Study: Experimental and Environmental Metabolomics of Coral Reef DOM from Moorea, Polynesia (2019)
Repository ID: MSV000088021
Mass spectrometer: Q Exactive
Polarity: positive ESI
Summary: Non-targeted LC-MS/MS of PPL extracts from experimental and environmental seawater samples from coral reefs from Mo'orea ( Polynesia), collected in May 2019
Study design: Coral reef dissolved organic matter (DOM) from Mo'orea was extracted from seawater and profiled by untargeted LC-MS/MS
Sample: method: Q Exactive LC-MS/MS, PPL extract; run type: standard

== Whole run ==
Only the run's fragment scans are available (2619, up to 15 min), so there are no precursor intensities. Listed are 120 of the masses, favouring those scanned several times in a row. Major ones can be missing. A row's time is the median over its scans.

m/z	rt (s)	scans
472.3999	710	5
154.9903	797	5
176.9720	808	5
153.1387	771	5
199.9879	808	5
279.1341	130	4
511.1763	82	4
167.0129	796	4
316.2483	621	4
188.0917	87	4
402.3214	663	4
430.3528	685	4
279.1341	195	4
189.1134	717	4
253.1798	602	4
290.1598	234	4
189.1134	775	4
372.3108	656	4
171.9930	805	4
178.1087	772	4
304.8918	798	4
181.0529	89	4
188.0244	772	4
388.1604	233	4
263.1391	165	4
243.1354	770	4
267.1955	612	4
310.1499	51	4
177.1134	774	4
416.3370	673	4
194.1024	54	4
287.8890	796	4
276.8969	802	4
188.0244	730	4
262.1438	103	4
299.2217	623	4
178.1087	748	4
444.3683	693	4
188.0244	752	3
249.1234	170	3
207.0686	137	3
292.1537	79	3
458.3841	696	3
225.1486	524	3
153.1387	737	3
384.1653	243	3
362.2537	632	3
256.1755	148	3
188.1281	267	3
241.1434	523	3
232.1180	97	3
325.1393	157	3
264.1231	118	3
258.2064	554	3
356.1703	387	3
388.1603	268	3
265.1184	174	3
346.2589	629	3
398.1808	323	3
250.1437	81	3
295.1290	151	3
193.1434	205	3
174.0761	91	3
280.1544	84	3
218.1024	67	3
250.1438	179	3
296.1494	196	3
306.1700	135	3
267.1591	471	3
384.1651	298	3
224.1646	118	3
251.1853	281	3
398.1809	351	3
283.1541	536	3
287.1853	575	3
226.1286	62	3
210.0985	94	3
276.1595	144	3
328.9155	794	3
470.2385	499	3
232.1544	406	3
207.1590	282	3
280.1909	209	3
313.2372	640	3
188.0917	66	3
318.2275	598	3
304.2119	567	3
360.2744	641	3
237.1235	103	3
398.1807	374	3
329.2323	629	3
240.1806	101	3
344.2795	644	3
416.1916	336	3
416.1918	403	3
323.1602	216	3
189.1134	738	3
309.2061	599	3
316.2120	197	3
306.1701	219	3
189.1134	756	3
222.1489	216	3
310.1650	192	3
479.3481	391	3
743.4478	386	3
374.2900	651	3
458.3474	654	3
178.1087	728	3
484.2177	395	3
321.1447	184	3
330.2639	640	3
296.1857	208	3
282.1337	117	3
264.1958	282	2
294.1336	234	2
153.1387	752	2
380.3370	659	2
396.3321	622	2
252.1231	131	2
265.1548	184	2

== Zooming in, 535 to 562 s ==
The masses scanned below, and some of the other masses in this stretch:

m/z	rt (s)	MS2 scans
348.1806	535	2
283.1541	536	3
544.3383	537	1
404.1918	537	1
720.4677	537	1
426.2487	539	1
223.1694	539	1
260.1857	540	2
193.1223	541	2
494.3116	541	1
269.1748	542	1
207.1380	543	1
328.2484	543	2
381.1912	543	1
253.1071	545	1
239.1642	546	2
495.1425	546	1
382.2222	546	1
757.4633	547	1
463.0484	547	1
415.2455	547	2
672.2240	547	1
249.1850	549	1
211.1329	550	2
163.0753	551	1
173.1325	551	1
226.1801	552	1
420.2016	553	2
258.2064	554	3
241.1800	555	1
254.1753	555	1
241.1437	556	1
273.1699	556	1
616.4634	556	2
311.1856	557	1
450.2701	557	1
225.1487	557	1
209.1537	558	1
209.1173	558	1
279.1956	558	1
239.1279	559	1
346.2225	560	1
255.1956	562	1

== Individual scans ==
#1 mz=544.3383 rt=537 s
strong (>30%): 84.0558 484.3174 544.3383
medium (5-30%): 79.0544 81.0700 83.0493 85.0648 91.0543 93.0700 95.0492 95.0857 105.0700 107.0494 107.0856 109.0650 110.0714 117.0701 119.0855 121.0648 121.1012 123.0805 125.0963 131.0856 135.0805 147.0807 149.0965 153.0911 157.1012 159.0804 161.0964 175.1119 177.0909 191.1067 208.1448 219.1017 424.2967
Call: C30H46N3O6+; most likely C30H45N3O6 as [M+H]+. No structure assigned. Confidence 0.78.
Annotated peaks: 79.0544 C6H7+ | 81.0700 C6H9+ | 83.0493 C5H7O+ | 84.0558 C3H6N3+ | 85.0648 C5H9O+ | 91.0543 C7H7+ | 93.0700 C7H9+ | 95.0492 C6H7O+ | 95.0857 C7H11+ | 105.0700 C8H9+ | 107.0494 C7H7O+ | 107.0856 C8H11+ | 109.0650 C7H9O+ | 110.0714 C5H8N3+ | 117.0701 C9H9+ | 119.0855 C9H11+ | 121.0648 C8H9O+ | 121.1012 C9H13+ | 123.0805 C8H11O+ | 125.0963 C8H13O+ | 131.0856 C10H11+ | 135.0805 C9H11O+ | 147.0807 C10H11O+ | 149.0965 C10H13O+ | 153.0911 C9H13O2+ | 157.1012 C12H13+ | 159.0804 C11H11O+ | 161.0964 C11H13O+ | 175.1119 C12H15O+ | 177.0909 C11H13O2+ | 191.1067 C12H15O2+ | 208.1448 C11H18N3O+ | 219.1017 C13H15O3+ | 424.2967 C26H38N3O2+ (loss of C4H8O4) | 484.3174 C28H42N3O4+ (loss of C2H4O2) | 544.3383 C30H46N3O6+ precursor

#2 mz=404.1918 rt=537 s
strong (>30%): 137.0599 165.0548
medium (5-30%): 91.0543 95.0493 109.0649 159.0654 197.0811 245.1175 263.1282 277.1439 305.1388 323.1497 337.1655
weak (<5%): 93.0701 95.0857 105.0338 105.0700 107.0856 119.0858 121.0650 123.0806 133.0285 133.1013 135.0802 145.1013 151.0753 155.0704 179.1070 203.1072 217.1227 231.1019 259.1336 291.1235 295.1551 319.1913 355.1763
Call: Ion formula probably C18H30NO9+. Confidence 0.56.
Annotated peaks: 91.0543 C7H7+ | 93.0701 C7H9+ | 95.0493 C6H7O+ | 105.0700 C8H9+ | 107.0856 C8H11+ | 109.0649 C7H9O+ | 119.0858 C9H11+ | 123.0806 C8H11O+ | 133.0285 C8H5O2+ | 133.1013 C10H13+ | 137.0599 C8H9O2+ | 151.0753 C9H11O2+ | 155.0704 C8H11O3+ | 159.0654 C7H11O4+ | 165.0548 C9H9O3+ | 197.0811 C10H13O4+ | 203.1072 C13H15O2+ | 217.1227 C14H17O2+ | 245.1175 C15H17O3+ | 263.1282 C15H19O4+ | 277.1439 C16H21O4+ | 305.1388 C17H21O5+ | 323.1497 C17H23O6+

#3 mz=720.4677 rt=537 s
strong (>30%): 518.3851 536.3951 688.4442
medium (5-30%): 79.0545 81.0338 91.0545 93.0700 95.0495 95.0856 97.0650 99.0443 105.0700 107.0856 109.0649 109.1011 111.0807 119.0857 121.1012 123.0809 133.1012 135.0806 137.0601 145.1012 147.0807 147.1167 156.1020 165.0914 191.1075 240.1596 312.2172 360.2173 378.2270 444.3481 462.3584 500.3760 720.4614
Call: Ion formula probably C40H66NO10+. Confidence 0.65.
Annotated peaks: 79.0545 C6H7+ | 81.0338 C5H5O+ | 91.0545 C7H7+ | 93.0700 C7H9+ | 95.0495 C6H7O+ | 95.0856 C7H11+ | 97.0650 C6H9O+ | 99.0443 C5H7O2+ | 105.0700 C8H9+ | 107.0856 C8H11+ | 109.0649 C7H9O+ | 109.1011 C8H13+ | 111.0807 C7H11O+ | 119.0857 C9H11+ | 121.1012 C9H13+ | 123.0809 C8H11O+ | 133.1012 C10H13+ | 135.0806 C9H11O+ | 137.0601 C8H9O2+ | 145.1012 C11H13+ | 147.0807 C10H11O+ | 147.1167 C11H15+ | 156.1020 C8H14NO2+ | 165.0914 C10H13O2+ | 191.1075 C12H15O2+ | 240.1596 C13H22NO3+ | 312.2172 C17H30NO4+ | 360.2173 C21H30NO4+ | 378.2270 C21H32NO5+ | 444.3481 C28H46NO3+ | 462.3584 C28H48NO4+ | 518.3851 C31H52NO5+ | 536.3951 C31H54NO6+ (loss of C9H12O4) | 688.4442 C39H62NO9+ (loss of CH4O) | 720.4614 C40H66NO10+ precursor

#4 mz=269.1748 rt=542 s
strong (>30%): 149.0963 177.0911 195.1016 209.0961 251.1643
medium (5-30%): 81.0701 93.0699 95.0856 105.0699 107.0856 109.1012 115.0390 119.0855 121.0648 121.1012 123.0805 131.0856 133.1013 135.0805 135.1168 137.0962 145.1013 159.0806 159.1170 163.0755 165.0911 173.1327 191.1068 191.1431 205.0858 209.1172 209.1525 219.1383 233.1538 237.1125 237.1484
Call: C15H25O4+; most likely C15H24O4 as [M+H]+. No structure assigned. Confidence 0.71.
Annotated peaks: 81.0701 C6H9+ (loss of C9H16O4) | 93.0699 C7H9+ (loss of C8H16O4) | 95.0856 C7H11+ (loss of C8H14O4) | 105.0699 C8H9+ (loss of C7H16O4) | 107.0856 C8H11+ (loss of C7H14O4) | 109.1012 C8H13+ (loss of C7H12O4) | 115.0390 C5H7O3+ (loss of C10H18O) | 119.0855 C9H11+ (loss of C6H14O4) | 121.0648 C8H9O+ (loss of C7H16O3) | 121.1012 C9H13+ (loss of C6H12O4) | 123.0805 C8H11O+ (loss of C7H14O3) | 131.0856 C10H11+ | 133.1013 C10H13+ (loss of C5H12O4) | 135.0805 C9H11O+ (loss of C6H14O3) | 135.1168 C10H15+ (loss of C5H10O4) | 137.0962 C9H13O+ (loss of C6H12O3) | 145.1013 C11H13+ | 149.0963 C10H13O+ (loss of C5H12O3) | 159.1170 C12H15+ | 165.0911 C10H13O2+ (loss of C5H12O2) | 173.1327 C13H17+ | 191.1068 C12H15O2+ | 191.1431 C13H19O+ (loss of C2H6O3) | 195.1016 C11H15O3+ (loss of C4H10O) | 209.1172 C12H17O3+ (loss of C3H8O) | 219.1383 C14H19O2+ | 233.1538 C15H21O2+ (loss of 2 H2O) | 237.1484 C14H21O3+ (loss of CH4O) | 251.1643 C15H23O3+ (loss of H2O)

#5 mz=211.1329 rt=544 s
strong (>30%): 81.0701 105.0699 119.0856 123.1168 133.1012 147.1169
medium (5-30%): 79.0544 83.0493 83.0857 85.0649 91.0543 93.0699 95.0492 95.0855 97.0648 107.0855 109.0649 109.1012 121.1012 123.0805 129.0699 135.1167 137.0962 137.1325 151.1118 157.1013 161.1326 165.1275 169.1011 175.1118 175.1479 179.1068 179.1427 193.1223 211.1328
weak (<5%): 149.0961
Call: Composition C12H19O3+; not identified further. Confidence 1.00.
Annotated peaks: 79.0544 C6H7+ (loss of C6H12O3) | 81.0701 C6H9+ (loss of C6H10O3) | 83.0493 C5H7O+ (loss of C7H12O2) | 83.0857 C6H11+ (loss of C6H8O3) | 85.0649 C5H9O+ (loss of C7H10O2) | 91.0543 C7H7+ (loss of C5H12O3) | 93.0699 C7H9+ (loss of C5H10O3) | 95.0492 C6H7O+ (loss of C6H12O2) | 95.0855 C7H11+ (loss of C5H8O3) | 97.0648 C6H9O+ (loss of C6H10O2) | 105.0699 C8H9+ (loss of C4H10O3) | 107.0855 C8H11+ (loss of C4H8O3) | 109.0649 C7H9O+ (loss of C5H10O2) | 109.1012 C8H13+ (loss of C4H6O3) | 119.0856 C9H11+ (loss of C3H8O3) | 121.1012 C9H13+ (loss of C3H6O3) | 123.0805 C8H11O+ (loss of C4H8O2) | 123.1168 C9H15+ (loss of C3H4O3) | 129.0699 C10H9+ | 133.1012 C10H13+ (loss of C2H6O3) | 135.1167 C10H15+ (loss of C2H4O3) | 137.0962 C9H13O+ (loss of C3H6O2) | 137.1325 C10H17+ (loss of C2H2O3) | 147.1169 C11H15+ (loss of CH2O2 + H2O) | 149.0961 C10H13O+ (loss of C2H6O2) | 151.1118 C10H15O+ (loss of C2H4O2) | 157.1013 C12H13+ (loss of 3 H2O) | 165.1275 C11H17O+ (loss of CH2O2) | 175.1118 C12H15O+ (loss of 2 H2O) | 179.1068 C11H15O2+ (loss of CH4O) | 193.1223 C12H17O2+ (loss of H2O) | 211.1328 C12H19O3+ precursor

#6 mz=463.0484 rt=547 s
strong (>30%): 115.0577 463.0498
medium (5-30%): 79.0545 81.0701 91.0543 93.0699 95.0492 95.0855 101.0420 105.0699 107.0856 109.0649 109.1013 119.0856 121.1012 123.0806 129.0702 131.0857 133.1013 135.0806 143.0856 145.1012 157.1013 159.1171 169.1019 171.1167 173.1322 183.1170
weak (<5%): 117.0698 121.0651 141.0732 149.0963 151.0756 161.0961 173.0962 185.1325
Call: By mass alone: 171.1167 C13H15+, 159.1171 C12H15+, 157.1013 C12H13+, 145.1012 C11H13+, 143.0856 C11H11+, 135.0806 C9H11O+, 133.1013 C10H13+, 131.0857 C10H11+, 129.0702 C10H9+, 123.0806 C8H11O+, 121.1012 C9H13+, 119.0856 C9H11+, 109.1013 C8H13+, 109.0649 C7H9O+, 107.0856 C8H11+, 105.0699 C8H9+, 95.0855 C7H11+, 95.0492 C6H7O+, 93.0699 C7H9+, 91.0543 C7H7+, 81.0701 C6H9+, 79.0545 C6H7+. Formula candidates: C24H15O8S+ 0.83. The first would be C24H14O8S as [M+H]+.

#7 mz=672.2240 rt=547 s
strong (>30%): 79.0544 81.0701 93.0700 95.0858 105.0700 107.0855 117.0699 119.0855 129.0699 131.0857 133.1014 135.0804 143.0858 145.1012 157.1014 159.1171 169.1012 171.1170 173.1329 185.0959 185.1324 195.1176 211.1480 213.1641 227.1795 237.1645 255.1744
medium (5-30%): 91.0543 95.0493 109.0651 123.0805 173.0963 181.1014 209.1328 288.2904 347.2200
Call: By mass alone: 173.1329 C13H17+, 171.1170 C13H15+, 169.1012 C13H13+, 159.1171 C12H15+, 157.1014 C12H13+, 145.1012 C11H13+, 143.0858 C11H11+, 135.0804 C9H11O+, 133.1014 C10H13+, 131.0857 C10H11+, 129.0699 C10H9+, 123.0805 C8H11O+, 119.0855 C9H11+, 117.0699 C9H9+, 109.0651 C7H9O+, 107.0855 C8H11+, 105.0700 C8H9+, 95.0858 C7H11+, 95.0493 C6H7O+, 93.0700 C7H9+, 91.0543 C7H7+, 81.0701 C6H9+, 79.0544 C6H7+. Commonly read as 91.0543 (benzyl or tropylium), though other structures fit.

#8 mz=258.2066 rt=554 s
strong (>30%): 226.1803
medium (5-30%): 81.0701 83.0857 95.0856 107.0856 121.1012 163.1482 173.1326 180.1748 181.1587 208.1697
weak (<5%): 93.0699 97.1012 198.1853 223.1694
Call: Composition C14H28NO3+; not identified further. Confidence 1.00.
Annotated peaks: 81.0701 C6H9+ (loss of C8H19NO3) | 83.0857 C6H11+ (loss of C8H17NO3) | 95.0856 C7H11+ (loss of C7H17NO3) | 97.1012 C7H13+ (loss of C7H15NO3) | 107.0856 C8H11+ | 121.1012 C9H13+ | 163.1482 C12H19+ | 173.1326 C13H17+ | 180.1748 C12H22N+ (loss of C2H6O3) | 181.1587 C12H21O+ (loss of C2H7NO2) | 208.1697 C13H22NO+ | 226.1803 C13H24NO2+ (loss of CH4O)

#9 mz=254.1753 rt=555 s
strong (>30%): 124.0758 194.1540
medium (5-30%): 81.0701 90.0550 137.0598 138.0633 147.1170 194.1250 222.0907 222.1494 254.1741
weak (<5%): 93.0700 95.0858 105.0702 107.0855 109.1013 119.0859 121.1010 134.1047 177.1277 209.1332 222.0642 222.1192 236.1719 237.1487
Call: C14H24NO3+; most likely C14H23NO3 as [M+H]+. No structure assigned. Confidence 0.72.
Annotated peaks: 81.0701 C6H9+ (loss of C8H15NO3) | 90.0550 C3H8NO2+ (loss of C11H16O) | 95.0858 C7H11+ (loss of C7H13NO3) | 124.0758 C7H10NO+ (loss of C7H14O2) | 137.0598 C8H9O2+ (loss of C6H15NO) | 147.1170 C11H15+ (loss of C3H9NO3) | 194.1540 C12H20NO+ (loss of C2H4O2) | 222.1494 C13H20NO2+ (loss of CH4O) | 254.1741 C14H24NO3+ precursor

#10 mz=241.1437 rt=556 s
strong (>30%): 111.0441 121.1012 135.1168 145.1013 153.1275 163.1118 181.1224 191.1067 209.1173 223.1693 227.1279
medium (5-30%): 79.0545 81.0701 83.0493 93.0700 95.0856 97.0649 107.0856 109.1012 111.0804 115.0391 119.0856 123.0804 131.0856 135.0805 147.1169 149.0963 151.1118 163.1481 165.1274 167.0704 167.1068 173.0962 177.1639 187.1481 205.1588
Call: Composition C13H21O4+; not identified further. Confidence 0.99.
Annotated peaks: 79.0545 C6H7+ (loss of C7H14O4) | 81.0701 C6H9+ (loss of C7H12O4) | 83.0493 C5H7O+ (loss of C8H14O3) | 93.0700 C7H9+ (loss of C6H12O4) | 95.0856 C7H11+ (loss of C6H10O4) | 97.0649 C6H9O+ (loss of C7H12O3) | 107.0856 C8H11+ (loss of C5H10O4) | 109.1012 C8H13+ (loss of C5H8O4) | 111.0441 C6H7O2+ (loss of C7H14O2) | 111.0804 C7H11O+ (loss of C6H10O3) | 115.0391 C5H7O3+ (loss of C8H14O) | 119.0856 C9H11+ (loss of C4H10O4) | 121.1012 C9H13+ (loss of C4H8O4) | 123.0804 C8H11O+ (loss of C5H10O3) | 131.0856 C10H11+ | 135.0805 C9H11O+ (loss of C4H10O3) | 135.1168 C10H15+ (loss of C3H6O4) | 145.1013 C11H13+ | 147.1169 C11H15+ (loss of C2H6O4) | 149.0963 C10H13O+ (loss of C3H8O3) | 151.1118 C10H15O+ (loss of C3H6O3) | 153.1275 C10H17O+ (loss of C3H4O3) | 163.1118 C11H15O+ (loss of C2H6O3) | 163.1481 C12H19+ (loss of CH2O4) | 165.1274 C11H17O+ (loss of C2H4O3) | 167.0704 C9H11O3+ (loss of C4H10O) | 167.1068 C10H15O2+ (loss of C3H6O2) | 173.0962 C12H13O+ | 181.1224 C11H17O2+ (loss of C2H4O2) | 191.1067 C12H15O2+ | 209.1173 C12H17O3+ (loss of CH4O) | 227.1279 C12H19O4+ (loss of CH2)

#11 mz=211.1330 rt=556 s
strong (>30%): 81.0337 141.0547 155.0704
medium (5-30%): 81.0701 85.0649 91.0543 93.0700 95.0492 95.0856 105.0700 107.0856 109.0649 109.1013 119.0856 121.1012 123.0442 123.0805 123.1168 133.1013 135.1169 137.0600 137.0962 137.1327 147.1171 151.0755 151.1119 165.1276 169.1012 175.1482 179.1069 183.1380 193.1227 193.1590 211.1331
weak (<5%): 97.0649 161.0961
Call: Composition C12H19O3+; not identified further. Confidence 1.00.
Annotated peaks: 81.0337 C5H5O+ (loss of C7H14O2) | 81.0701 C6H9+ (loss of C6H10O3) | 85.0649 C5H9O+ (loss of C7H10O2) | 91.0543 C7H7+ (loss of C5H12O3) | 93.0700 C7H9+ (loss of C5H10O3) | 95.0492 C6H7O+ (loss of C6H12O2) | 95.0856 C7H11+ (loss of C5H8O3) | 105.0700 C8H9+ (loss of C4H10O3) | 107.0856 C8H11+ (loss of C4H8O3) | 109.0649 C7H9O+ (loss of C5H10O2) | 109.1013 C8H13+ (loss of C4H6O3) | 119.0856 C9H11+ (loss of C3H8O3) | 121.1012 C9H13+ (loss of C3H6O3) | 123.0442 C7H7O2+ (loss of C5H12O) | 123.0805 C8H11O+ (loss of C4H8O2) | 123.1168 C9H15+ (loss of C3H4O3) | 133.1013 C10H13+ (loss of C2H6O3) | 135.1169 C10H15+ (loss of C2H4O3) | 137.0600 C8H9O2+ (loss of C4H10O) | 137.0962 C9H13O+ (loss of C3H6O2) | 137.1327 C10H17+ (loss of C2H2O3) | 141.0547 C7H9O3+ (loss of C5H10) | 147.1171 C11H15+ (loss of CH2O2 + H2O) | 151.0755 C9H11O2+ (loss of C3H8O) | 151.1119 C10H15O+ (loss of C2H4O2) | 155.0704 C8H11O3+ (loss of C4H8) | 161.0961 C11H13O+ | 165.1276 C11H17O+ (loss of CH2O2) | 179.1069 C11H15O2+ (loss of CH4O) | 183.1380 C11H19O2+ (loss of CO) | 193.1227 C12H17O2+ (loss of H2O) | 211.1331 C12H19O3+ precursor

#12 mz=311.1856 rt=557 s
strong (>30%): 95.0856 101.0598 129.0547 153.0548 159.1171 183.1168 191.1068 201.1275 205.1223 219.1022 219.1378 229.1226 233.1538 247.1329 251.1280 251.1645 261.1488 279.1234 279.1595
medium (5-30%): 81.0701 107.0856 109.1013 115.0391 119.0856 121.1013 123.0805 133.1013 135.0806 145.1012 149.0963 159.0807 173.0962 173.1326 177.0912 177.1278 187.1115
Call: Composition C17H27O5+; not identified further. Confidence 1.00.
Annotated peaks: 81.0701 C6H9+ | 95.0856 C7H11+ | 101.0598 C5H9O2+ | 107.0856 C8H11+ | 109.1013 C8H13+ | 115.0391 C5H7O3+ (loss of C12H20O2) | 119.0856 C9H11+ (loss of C8H16O5) | 121.1013 C9H13+ (loss of C8H14O5) | 123.0805 C8H11O+ (loss of C9H16O4) | 129.0547 C6H9O3+ (loss of C11H18O2) | 133.1013 C10H13+ (loss of C7H14O5) | 135.0806 C9H11O+ (loss of C8H16O4) | 145.1012 C11H13+ (loss of C6H14O5) | 149.0963 C10H13O+ (loss of C7H14O4) | 153.0548 C8H9O3+ (loss of C9H18O2) | 159.0807 C11H11O+ | 159.1171 C12H15+ (loss of C5H12O5) | 173.1326 C13H17+ (loss of C4H10O5) | 177.0912 C11H13O2+ (loss of C6H14O3) | 177.1278 C12H17O+ (loss of C5H10O4) | 183.1168 C14H15+ | 191.1068 C12H15O2+ (loss of C5H12O3) | 201.1275 C14H17O+ | 205.1223 C13H17O2+ (loss of C4H10O3) | 219.1378 C14H19O2+ (loss of C3H8O3) | 229.1226 C15H17O2+ | 233.1538 C15H21O2+ (loss of C2H6O3) | 247.1329 C15H19O3+ | 251.1280 C14H19O4+ (loss of C3H8O) | 251.1645 C15H23O3+ (loss of C2H4O2) | 261.1488 C16H21O3+ | 279.1595 C16H23O4+ (loss of CH4O)

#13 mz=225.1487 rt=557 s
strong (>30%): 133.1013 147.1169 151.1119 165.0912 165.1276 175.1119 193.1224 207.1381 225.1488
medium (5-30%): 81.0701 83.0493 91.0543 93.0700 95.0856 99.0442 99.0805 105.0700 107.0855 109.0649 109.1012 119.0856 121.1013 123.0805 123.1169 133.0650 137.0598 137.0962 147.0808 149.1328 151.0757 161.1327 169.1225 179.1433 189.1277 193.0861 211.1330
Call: C13H21O3+; most likely C13H20O3 as [M+H]+. No structure assigned. Confidence 0.97.
Annotated peaks: 81.0701 C6H9+ (loss of C7H12O3) | 83.0493 C5H7O+ (loss of C8H14O2) | 91.0543 C7H7+ (loss of C6H14O3) | 93.0700 C7H9+ (loss of C6H12O3) | 95.0856 C7H11+ (loss of C6H10O3) | 99.0442 C5H7O2+ (loss of C8H14O) | 99.0805 C6H11O+ (loss of C7H10O2) | 105.0700 C8H9+ (loss of C5H12O3) | 107.0855 C8H11+ (loss of C5H10O3) | 109.0649 C7H9O+ (loss of C6H12O2) | 109.1012 C8H13+ (loss of C5H8O3) | 119.0856 C9H11+ (loss of C4H10O3) | 121.1013 C9H13+ (loss of C4H8O3) | 123.0805 C8H11O+ (loss of C5H10O2) | 123.1169 C9H15+ (loss of C4H6O3) | 133.1013 C10H13+ (loss of C3H8O3) | 137.0598 C8H9O2+ (loss of C5H12O) | 137.0962 C9H13O+ (loss of C4H8O2) | 147.0808 C10H11O+ | 147.1169 C11H15+ (loss of C2H6O3) | 149.1328 C11H17+ (loss of C2H4O3) | 151.0757 C9H11O2+ (loss of C4H10O) | 151.1119 C10H15O+ (loss of C3H6O2) | 161.1327 C12H17+ (loss of CH2O2 + H2O) | 165.0912 C10H13O2+ (loss of C3H8O) | 165.1276 C11H17O+ (loss of C2H4O2) | 169.1225 C10H17O2+ (loss of C3H4O) | 175.1119 C12H15O+ | 179.1433 C12H19O+ (loss of CH2O2) | 189.1277 C13H17O+ (loss of 2 H2O) | 193.1224 C12H17O2+ (loss of CH4O) | 207.1381 C13H19O2+ (loss of H2O) | 211.1330 C12H19O3+ (loss of CH2) | 225.1488 C13H21O3+ precursor

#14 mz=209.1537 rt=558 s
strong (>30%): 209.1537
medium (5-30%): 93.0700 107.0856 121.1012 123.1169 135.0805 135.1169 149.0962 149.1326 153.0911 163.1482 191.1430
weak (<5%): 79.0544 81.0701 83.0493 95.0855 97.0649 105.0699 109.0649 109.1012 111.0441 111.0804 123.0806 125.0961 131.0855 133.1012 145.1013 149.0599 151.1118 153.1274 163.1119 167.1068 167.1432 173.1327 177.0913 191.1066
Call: Composition C13H21O2+; not identified further. Confidence 1.00.
Annotated peaks: 79.0544 C6H7+ (loss of C7H14O2) | 81.0701 C6H9+ (loss of C7H12O2) | 83.0493 C5H7O+ (loss of C8H14O) | 93.0700 C7H9+ (loss of C6H12O2) | 95.0855 C7H11+ (loss of C6H10O2) | 97.0649 C6H9O+ (loss of C7H12O) | 105.0699 C8H9+ (loss of C5H12O2) | 107.0856 C8H11+ (loss of C5H10O2) | 109.0649 C7H9O+ (loss of C6H12O) | 109.1012 C8H13+ (loss of C5H8O2) | 111.0441 C6H7O2+ (loss of C7H14) | 111.0804 C7H11O+ (loss of C6H10O) | 121.1012 C9H13+ (loss of C4H8O2) | 123.0806 C8H11O+ (loss of C5H10O) | 123.1169 C9H15+ (loss of C4H6O2) | 125.0961 C8H13O+ (loss of C5H8O) | 131.0855 C10H11+ | 133.1012 C10H13+ (loss of C3H8O2) | 135.0805 C9H11O+ (loss of C4H10O) | 135.1169 C10H15+ (loss of C3H6O2) | 145.1013 C11H13+ | 149.0962 C10H13O+ (loss of C3H8O) | 149.1326 C11H17+ (loss of C2H4O2) | 151.1118 C10H15O+ (loss of C3H6O) | 153.0911 C9H13O2+ (loss of C4H8) | 153.1274 C10H17O+ (loss of C3H4O) | 163.1119 C11H15O+ (loss of C2H6O) | 163.1482 C12H19+ (loss of CH2O2) | 167.1068 C10H15O2+ (loss of C3H6) | 167.1432 C11H19O+ (loss of C2H2O) | 173.1327 C13H17+ (loss of 2 H2O) | 191.1430 C13H19O+ (loss of H2O) | 209.1537 C13H21O2+ precursor

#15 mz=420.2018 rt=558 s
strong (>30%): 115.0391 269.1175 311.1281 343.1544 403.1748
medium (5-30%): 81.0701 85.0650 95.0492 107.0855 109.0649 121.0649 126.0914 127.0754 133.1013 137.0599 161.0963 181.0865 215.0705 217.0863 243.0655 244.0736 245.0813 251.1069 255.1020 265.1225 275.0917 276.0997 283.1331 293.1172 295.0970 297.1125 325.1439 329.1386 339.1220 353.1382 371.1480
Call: C22H30NO7+; most likely C22H26O7 as [M+NH4]+. No structure assigned. Confidence 0.99.
Annotated peaks: 81.0701 C6H9+ | 85.0650 C5H9O+ | 95.0492 C6H7O+ | 107.0855 C8H11+ | 109.0649 C7H9O+ | 115.0391 C5H7O3+ | 121.0649 C8H9O+ | 127.0754 C7H11O2+ | 133.1013 C10H13+ | 137.0599 C8H9O2+ | 161.0963 C11H13O+ | 181.0865 C10H13O3+ | 215.0705 C13H11O3+ | 217.0863 C13H13O3+ | 243.0655 C14H11O4+ (loss of C8H19NO3) | 244.0736 C14H12O4+• | 245.0813 C14H13O4+ (loss of C8H17NO3) | 255.1020 C16H15O3+ (loss of C6H15NO4) | 269.1175 C17H17O3+ (loss of C5H13NO4) | 275.0917 C15H15O5+ (loss of C7H15NO2) | 283.1331 C18H19O3+ (loss of C4H11NO4) | 293.1172 C19H17O3+ | 311.1281 C19H19O4+ | 325.1439 C20H21O4+ | 329.1386 C19H21O5+ (loss of C3H9NO2) | 339.1220 C20H19O5+ | 343.1544 C20H23O5+ (loss of C2H7NO2) | 353.1382 C21H21O5+ | 403.1748 C22H27O7+ (loss of NH3)

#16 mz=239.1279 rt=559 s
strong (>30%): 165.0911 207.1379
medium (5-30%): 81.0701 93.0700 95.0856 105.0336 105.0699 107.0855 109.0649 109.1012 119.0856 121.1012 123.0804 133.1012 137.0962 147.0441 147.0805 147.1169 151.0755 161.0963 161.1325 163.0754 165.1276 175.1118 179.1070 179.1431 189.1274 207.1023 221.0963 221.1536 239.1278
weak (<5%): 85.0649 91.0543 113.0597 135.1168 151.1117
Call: C13H19O4+; most likely C13H18O4 as [M+H]+. No structure assigned. Confidence 0.83.
Annotated peaks: 81.0701 C6H9+ (loss of C7H10O4) | 85.0649 C5H9O+ (loss of C8H10O3) | 91.0543 C7H7+ (loss of C6H12O4) | 93.0700 C7H9+ (loss of C6H10O4) | 95.0856 C7H11+ (loss of C6H8O4) | 105.0336 C7H5O+ (loss of C6H14O3) | 105.0699 C8H9+ (loss of C5H10O4) | 107.0855 C8H11+ (loss of C5H8O4) | 109.0649 C7H9O+ (loss of C6H10O3) | 109.1012 C8H13+ (loss of C5H6O4) | 113.0597 C6H9O2+ (loss of C7H10O2) | 119.0856 C9H11+ (loss of C4H8O4) | 121.1012 C9H13+ (loss of C4H6O4) | 123.0804 C8H11O+ (loss of C5H8O3) | 133.1012 C10H13+ (loss of C3H6O4) | 135.1168 C10H15+ (loss of C3H4O4) | 137.0962 C9H13O+ (loss of C4H6O3) | 147.0805 C10H11O+ (loss of C3H8O3) | 147.1169 C11H15+ (loss of C2H4O4) | 151.0755 C9H11O2+ (loss of C4H8O2) | 151.1117 C10H15O+ (loss of C3H4O3) | 161.0963 C11H13O+ (loss of C2H6O3) | 161.1325 C12H17+ (loss of CH2O4) | 163.0754 C10H11O2+ (loss of C3H8O2) | 165.0911 C10H13O2+ (loss of C3H6O2) | 165.1276 C11H17O+ (loss of C2H2O3) | 175.1118 C12H15O+ (loss of CH2O2 + H2O) | 179.1070 C11H15O2+ (loss of C2H4O2) | 207.1023 C12H15O3+ (loss of CH4O) | 239.1278 C13H19O4+ precursor

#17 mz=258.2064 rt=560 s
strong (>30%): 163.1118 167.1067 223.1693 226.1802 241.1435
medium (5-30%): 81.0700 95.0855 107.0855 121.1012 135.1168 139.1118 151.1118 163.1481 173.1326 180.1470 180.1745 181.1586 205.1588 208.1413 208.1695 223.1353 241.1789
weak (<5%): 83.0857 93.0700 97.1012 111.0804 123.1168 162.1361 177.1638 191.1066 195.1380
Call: Composition C14H28NO3+; not identified further. Confidence 1.00.
Annotated peaks: 81.0700 C6H9+ (loss of C8H19NO3) | 83.0857 C6H11+ (loss of C8H17NO3) | 93.0700 C7H9+ | 95.0855 C7H11+ (loss of C7H17NO3) | 107.0855 C8H11+ | 121.1012 C9H13+ | 123.1168 C9H15+ (loss of C5H13NO3) | 135.1168 C10H15+ | 139.1118 C9H15O+ (loss of C5H13NO2) | 163.1118 C11H15O+ | 163.1481 C12H19+ | 173.1326 C13H17+ | 180.1745 C12H22N+ (loss of C2H6O3) | 181.1586 C12H21O+ (loss of C2H7NO2) | 205.1588 C14H21O+ (loss of 2 H2O + NH3) | 208.1695 C13H22NO+ | 223.1693 C14H23O2+ (loss of H2O + NH3) | 226.1802 C13H24NO2+ (loss of CH4O)

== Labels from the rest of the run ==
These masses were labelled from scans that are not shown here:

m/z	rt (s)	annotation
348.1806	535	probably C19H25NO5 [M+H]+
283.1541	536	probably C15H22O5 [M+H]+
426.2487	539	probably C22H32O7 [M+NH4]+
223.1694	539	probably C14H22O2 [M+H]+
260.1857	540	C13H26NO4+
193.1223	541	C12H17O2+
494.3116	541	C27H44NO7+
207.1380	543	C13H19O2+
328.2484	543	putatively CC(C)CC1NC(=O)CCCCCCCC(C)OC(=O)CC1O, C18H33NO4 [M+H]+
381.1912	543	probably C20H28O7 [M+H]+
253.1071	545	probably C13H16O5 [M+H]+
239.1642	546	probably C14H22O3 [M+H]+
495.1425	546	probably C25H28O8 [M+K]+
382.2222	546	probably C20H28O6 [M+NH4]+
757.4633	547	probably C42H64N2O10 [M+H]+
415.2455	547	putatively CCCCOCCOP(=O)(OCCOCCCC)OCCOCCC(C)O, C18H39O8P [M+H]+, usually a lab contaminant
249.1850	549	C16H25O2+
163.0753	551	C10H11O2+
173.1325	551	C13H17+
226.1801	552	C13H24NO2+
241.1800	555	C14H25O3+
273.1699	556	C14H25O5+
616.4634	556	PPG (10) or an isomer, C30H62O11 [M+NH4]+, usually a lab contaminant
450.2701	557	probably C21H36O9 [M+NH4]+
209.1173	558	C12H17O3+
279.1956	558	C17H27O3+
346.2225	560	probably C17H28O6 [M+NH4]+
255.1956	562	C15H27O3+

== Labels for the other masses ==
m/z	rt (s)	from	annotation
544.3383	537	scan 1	probably C30H45N3O6 [M+H]+
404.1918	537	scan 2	tentatively C18H30NO9+
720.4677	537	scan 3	tentatively C40H66NO10+
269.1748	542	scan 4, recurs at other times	probably C15H24O4 [M+H]+ (perhaps background, or a peak's tail)
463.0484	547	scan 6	unknown
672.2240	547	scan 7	unknown
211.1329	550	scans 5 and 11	C12H19O3+
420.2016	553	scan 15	probably C22H26O7 [M+NH4]+
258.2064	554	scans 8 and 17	C14H28NO3+
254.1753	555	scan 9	probably C14H23NO3 [M+H]+
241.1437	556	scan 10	C13H21O4+
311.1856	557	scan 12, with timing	probably [M+H-H2O]+ of the molecule that gives 346.2225 (C17H28O6)
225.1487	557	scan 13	probably C13H20O3 [M+H]+
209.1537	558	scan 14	C13H21O2+
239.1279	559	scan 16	probably C13H18O4 [M+H]+

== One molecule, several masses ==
- At 560 s, 2 masses probably come from one molecule, C17H28O6: 346.2225 [M+NH4]+ and 311.1856 [M+H-H2O]+.